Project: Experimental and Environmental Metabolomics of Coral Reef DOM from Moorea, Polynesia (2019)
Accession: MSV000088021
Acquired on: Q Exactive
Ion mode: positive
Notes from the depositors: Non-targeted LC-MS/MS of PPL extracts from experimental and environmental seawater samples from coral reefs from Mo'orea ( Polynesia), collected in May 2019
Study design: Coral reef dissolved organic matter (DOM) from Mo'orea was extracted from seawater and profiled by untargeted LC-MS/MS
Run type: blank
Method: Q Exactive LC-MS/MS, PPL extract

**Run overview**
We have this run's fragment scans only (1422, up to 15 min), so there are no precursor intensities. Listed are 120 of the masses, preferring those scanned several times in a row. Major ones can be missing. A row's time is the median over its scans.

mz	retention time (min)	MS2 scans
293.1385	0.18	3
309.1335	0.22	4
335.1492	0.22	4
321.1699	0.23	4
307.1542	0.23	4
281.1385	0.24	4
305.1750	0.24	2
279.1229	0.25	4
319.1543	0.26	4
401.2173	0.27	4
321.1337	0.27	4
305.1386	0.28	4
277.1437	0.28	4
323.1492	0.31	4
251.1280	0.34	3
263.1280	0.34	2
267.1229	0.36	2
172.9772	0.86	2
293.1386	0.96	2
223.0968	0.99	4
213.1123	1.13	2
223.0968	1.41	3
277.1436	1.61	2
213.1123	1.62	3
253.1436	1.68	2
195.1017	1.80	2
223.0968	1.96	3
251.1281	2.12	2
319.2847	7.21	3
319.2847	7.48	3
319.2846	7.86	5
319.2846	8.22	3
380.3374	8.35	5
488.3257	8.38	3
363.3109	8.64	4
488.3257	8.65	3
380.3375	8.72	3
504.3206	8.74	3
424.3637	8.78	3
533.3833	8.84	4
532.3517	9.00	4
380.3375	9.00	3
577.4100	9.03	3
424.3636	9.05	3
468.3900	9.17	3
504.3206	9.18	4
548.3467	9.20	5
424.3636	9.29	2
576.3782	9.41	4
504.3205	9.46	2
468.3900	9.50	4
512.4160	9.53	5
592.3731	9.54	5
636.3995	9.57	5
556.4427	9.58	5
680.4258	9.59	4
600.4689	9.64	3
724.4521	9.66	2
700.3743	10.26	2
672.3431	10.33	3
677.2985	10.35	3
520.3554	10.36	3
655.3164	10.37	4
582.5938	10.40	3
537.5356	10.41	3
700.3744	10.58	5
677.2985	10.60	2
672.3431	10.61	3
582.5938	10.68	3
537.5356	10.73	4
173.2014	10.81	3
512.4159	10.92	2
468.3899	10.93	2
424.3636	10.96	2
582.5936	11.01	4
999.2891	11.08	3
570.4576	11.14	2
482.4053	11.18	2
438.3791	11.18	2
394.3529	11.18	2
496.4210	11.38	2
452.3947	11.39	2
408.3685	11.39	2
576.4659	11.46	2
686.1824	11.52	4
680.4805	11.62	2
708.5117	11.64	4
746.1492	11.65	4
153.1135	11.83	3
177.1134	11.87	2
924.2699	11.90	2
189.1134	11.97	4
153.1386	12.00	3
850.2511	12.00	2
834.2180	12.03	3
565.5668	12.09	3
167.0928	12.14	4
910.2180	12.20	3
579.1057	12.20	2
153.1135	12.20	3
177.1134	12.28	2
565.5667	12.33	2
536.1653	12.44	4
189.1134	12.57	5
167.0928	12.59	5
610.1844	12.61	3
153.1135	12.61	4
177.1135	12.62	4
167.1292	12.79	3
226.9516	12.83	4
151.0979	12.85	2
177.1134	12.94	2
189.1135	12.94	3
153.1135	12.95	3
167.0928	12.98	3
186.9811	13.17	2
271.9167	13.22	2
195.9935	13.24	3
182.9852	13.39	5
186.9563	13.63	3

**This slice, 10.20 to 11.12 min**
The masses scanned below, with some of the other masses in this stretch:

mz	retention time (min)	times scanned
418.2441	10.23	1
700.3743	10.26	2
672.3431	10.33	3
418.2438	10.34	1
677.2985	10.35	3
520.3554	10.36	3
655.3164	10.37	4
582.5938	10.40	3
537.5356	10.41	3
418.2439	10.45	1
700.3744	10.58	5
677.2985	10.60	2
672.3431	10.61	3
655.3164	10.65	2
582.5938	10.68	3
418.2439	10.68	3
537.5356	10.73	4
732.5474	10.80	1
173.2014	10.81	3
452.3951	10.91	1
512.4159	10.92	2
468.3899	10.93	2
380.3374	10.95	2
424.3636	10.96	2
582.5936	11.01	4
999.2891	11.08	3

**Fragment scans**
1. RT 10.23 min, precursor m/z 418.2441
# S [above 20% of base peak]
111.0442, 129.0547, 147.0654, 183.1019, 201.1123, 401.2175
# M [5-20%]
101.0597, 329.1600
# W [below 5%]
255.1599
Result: Level 3: C20H32O8 | [M+NH4]+ | (AA-BD)2 cylic or isomer | O=C1CCCCC(=O)OCCCCOC(=O)CCCCC(=O)OCCCCO1.
Peak formulas, by exact mass: 101.0597 C5H9O2+ | 111.0442 C6H7O2+ | 129.0547 C6H9O3+ | 147.0654 C6H11O4+ | 183.1019 C10H15O3+ | 201.1123 C10H17O4+ | 255.1599 C14H23O4+ | 401.2175 C20H33O8+ loss of NH3

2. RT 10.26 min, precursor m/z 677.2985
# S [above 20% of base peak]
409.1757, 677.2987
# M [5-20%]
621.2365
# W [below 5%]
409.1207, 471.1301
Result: Best ion formula, uncertain: C33H52NaO9P2+. Another ion of the same compound would help confirm this. Estimated probability 0.73.
Peak formulas, by exact mass: 471.1301 C19H30NaO8P2+ | 621.2365 C29H44NaO9P2+ loss of C4H8 | 677.2987 precursor

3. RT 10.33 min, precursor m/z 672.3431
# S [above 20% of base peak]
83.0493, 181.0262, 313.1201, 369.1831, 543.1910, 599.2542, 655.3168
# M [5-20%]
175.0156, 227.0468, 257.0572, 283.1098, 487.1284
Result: Ion C33H56NO9P2+, likely [M+NH4]+ of C33H52O9P2; structure open. Estimated probability 0.74.
Structure candidates for C33H52O9P2 [M+NH4]+, most likely first: CC(C)(C)c1ccc(OP(=O)(O)OCC2(CO)COP(=O)(Oc3ccc(C(C)(C)C)cc3C(C)(C)C)OC2)c(C(C)(C)C)c1 (in silico) 0.13 | none of these 0.87
Peak formulas, by exact mass: 83.0493 C5H7O+ | 175.0156 C6H8O4P+ | 181.0262 C5H10O5P+ | 227.0468 C10H12O4P+ | 257.0572 C11H14O5P+ | 283.1098 C14H20O4P+ | 313.1201 C15H22O5P+ | 369.1831 C19H30O5P+ | 487.1284 C21H29O9P2+ | 543.1910 C25H37O9P2+ | 599.2542 C29H45O9P2+ loss of C4H11N | 655.3168 C33H53O9P2+ loss of NH3

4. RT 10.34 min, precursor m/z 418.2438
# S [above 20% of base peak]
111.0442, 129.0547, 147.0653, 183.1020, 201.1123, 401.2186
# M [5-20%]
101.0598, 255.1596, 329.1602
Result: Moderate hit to (AA-BD)2 cylic, O=C1CCCCC(=O)OCCCCOC(=O)CCCCC(=O)OCCCCO1; C20H32O8 as [M+NH4]+. The formula is firmer than the structure.
Peak formulas, by exact mass: 101.0598 C5H9O2+ | 111.0442 C6H7O2+ | 129.0547 C6H9O3+ | 147.0653 C6H11O4+ | 183.1020 C10H15O3+ | 201.1123 C10H17O4+ | 255.1596 C14H23O4+ | 401.2186 C20H33O8+ loss of NH3

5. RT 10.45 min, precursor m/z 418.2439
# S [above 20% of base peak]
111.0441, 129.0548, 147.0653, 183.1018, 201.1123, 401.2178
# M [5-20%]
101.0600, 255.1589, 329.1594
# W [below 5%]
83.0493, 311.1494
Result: C20H32O8, [M+NH4]+: (AA-BD)2 cylic or an isomer (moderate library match). C1CCOC(=O)CCCCC(=O)OCCCCOC(=O)CCCCC(=O)OC1.
Peak formulas, by exact mass: 83.0493 C5H7O+ | 101.0600 C5H9O2+ | 111.0441 C6H7O2+ | 129.0548 C6H9O3+ | 147.0653 C6H11O4+ | 183.1018 C10H15O3+ | 201.1123 C10H17O4+ | 255.1589 C14H23O4+ | 401.2178 C20H33O8+ loss of NH3

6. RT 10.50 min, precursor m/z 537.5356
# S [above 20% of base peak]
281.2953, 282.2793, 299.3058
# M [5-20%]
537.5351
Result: Likely N-[2-(hexadecanoylamino)ethyl]hexadecanamide, CCCCCCCCCCCCCCCC(=O)NCCNC(=O)CCCCCCCCCCCCCCC or a close isomer (C34H68N2O2, [M+H]+). Estimated probability 0.73. Likely class: Fatty Acyls.
Peak formulas, by exact mass: 281.2953 C18H37N2+ | 282.2793 C18H36NO+ | 299.3058 C18H39N2O+ | 537.5351 precursor

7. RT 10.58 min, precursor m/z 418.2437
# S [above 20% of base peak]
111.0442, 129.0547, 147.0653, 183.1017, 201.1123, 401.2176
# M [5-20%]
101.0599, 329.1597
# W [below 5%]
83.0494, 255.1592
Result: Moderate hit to (AA-BD)2 cylic, O=C1CCCCC(=O)OCCCCOC(=O)CCCCC(=O)OCCCCO1; C20H32O8 as [M+NH4]+. The formula is firmer than the structure.
Peak formulas, by exact mass: 83.0494 C5H7O+ | 101.0599 C5H9O2+ | 111.0442 C6H7O2+ | 129.0547 C6H9O3+ | 147.0653 C6H11O4+ | 183.1017 C10H15O3+ | 201.1123 C10H17O4+ | 255.1592 C14H23O4+ | 401.2176 C20H33O8+ loss of NH3

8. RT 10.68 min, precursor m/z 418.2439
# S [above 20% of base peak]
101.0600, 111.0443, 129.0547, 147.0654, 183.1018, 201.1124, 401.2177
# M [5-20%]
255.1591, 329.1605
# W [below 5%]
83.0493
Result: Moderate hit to (AA-BD)2 cylic, O=C1CCCCC(=O)OCCCCOC(=O)CCCCC(=O)OCCCCO1; C20H32O8 as [M+NH4]+. The formula is firmer than the structure.
Peak formulas, by exact mass: 83.0493 C5H7O+ | 101.0600 C5H9O2+ | 111.0443 C6H7O2+ | 129.0547 C6H9O3+ | 147.0654 C6H11O4+ | 183.1018 C10H15O3+ | 201.1124 C10H17O4+ | 255.1591 C14H23O4+ | 401.2177 C20H33O8+ loss of NH3

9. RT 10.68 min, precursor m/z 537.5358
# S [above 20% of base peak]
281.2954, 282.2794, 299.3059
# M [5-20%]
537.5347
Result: Composition C34H69N2O2+; not identified further. Estimated probability 1.00.
Peak formulas, by exact mass: 281.2954 C18H37N2+ | 282.2794 C18H36NO+ | 299.3059 C18H39N2O+ | 537.5347 precursor

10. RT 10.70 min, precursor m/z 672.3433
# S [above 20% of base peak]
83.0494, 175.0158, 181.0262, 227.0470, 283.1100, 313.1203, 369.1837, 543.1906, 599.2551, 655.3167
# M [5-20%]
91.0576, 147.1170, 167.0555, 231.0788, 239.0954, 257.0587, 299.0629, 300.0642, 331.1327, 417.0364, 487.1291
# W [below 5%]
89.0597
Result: Ion C33H56NO9P2+, likely [M+NH4]+ of C33H52O9P2; structure open. Estimated probability 0.73.
Structure candidates for C33H52O9P2 [M+NH4]+, most likely first: CC(C)(C)c1ccc(OP(=O)(O)OCC2(CO)COP(=O)(Oc3ccc(C(C)(C)C)cc3C(C)(C)C)OC2)c(C(C)(C)C)c1 (in silico) 0.13 | none of these 0.87
Peak formulas, by exact mass: 83.0494 C5H7O+ | 147.1170 C11H15+ | 167.0555 C5H11O6+ | 175.0158 C6H8O4P+ | 181.0262 C5H10O5P+ | 227.0470 C10H12O4P+ | 231.0788 C10H16O4P+ | 239.0954 C9H21O3P2+ | 257.0587 C11H14O5P+ | 283.1100 C14H20O4P+ | 300.0642 C12H15NO6P+ | 313.1203 C15H22O5P+ | 331.1327 C22H19O3+ | 487.1291 C21H29O9P2+ | 543.1906 C25H37O9P2+ | 599.2551 C29H45O9P2+ loss of C4H11N | 655.3167 C33H53O9P2+ loss of NH3

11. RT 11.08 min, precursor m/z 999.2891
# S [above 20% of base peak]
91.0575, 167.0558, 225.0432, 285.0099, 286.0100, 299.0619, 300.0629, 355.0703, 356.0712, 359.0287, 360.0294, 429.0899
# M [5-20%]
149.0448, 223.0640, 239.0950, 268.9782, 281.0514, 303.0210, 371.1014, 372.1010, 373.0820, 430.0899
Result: Reads as siloxane background ion. Estimated probability 0.95.

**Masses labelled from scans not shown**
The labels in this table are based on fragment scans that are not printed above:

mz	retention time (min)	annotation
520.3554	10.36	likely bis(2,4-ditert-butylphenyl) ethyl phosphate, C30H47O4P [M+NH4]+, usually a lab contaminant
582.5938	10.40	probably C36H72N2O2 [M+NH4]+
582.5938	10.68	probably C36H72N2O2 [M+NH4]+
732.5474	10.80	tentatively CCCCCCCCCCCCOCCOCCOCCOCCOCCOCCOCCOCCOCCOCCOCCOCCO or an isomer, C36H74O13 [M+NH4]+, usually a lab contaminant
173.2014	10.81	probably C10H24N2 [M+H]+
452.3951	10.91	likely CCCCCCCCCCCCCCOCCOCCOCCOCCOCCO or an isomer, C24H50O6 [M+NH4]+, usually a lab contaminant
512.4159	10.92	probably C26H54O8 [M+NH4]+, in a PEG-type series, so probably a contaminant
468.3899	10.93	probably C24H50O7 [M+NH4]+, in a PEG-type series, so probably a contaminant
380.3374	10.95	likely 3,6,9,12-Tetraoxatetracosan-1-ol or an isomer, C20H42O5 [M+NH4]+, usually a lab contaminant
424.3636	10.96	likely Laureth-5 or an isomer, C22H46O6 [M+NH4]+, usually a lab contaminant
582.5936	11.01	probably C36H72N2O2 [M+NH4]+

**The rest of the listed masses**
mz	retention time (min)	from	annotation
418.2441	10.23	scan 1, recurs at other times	tentatively (AA-BD)2 cylic or an isomer, C20H32O8 [M+NH4]+, usually a lab contaminant (perhaps background, or a peak's tail)
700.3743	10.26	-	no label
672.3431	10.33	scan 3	probably C33H52O9P2 [M+NH4]+
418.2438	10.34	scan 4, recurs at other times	tentatively (AA-BD)2 cylic or an isomer, C20H32O8 [M+NH4]+, usually a lab contaminant (perhaps background, or a peak's tail)
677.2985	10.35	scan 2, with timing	probably [M+Na]+ of the molecule that gives 672.3431 (C33H52O9P2)
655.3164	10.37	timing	probably [M+H]+ of the molecule that gives 672.3431 (C33H52O9P2)
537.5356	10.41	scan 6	likely N-[2-(hexadecanoylamino)ethyl]hexadecanamide or an isomer, C34H68N2O2 [M+H]+, usually a lab contaminant
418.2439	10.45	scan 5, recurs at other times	tentatively (AA-BD)2 cylic or an isomer, C20H32O8 [M+NH4]+, usually a lab contaminant (perhaps background, or a peak's tail)
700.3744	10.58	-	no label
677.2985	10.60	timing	probably [M+Na]+ of the molecule that gives 672.3431 (C33H52O9P2)
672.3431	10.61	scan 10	probably C33H52O9P2 [M+NH4]+
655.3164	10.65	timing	probably [M+H]+ of the molecule that gives 672.3431 (C33H52O9P2)
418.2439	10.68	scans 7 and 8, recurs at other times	tentatively (AA-BD)2 cylic or an isomer, C20H32O8 [M+NH4]+, usually a lab contaminant (perhaps background, or a peak's tail)
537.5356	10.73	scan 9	C34H69N2O2+
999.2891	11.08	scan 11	probably a siloxane background ion

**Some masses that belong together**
- At 10.33 min, 3 masses probably come from one molecule, C33H52O9P2: 672.3431 [M+NH4]+, 655.3164 [M+H]+ and 677.2985 [M+Na]+.
- At 10.61 min, 3 masses probably come from one molecule, C33H52O9P2: 672.3431 [M+NH4]+, 655.3164 [M+H]+ and 677.2985 [M+Na]+.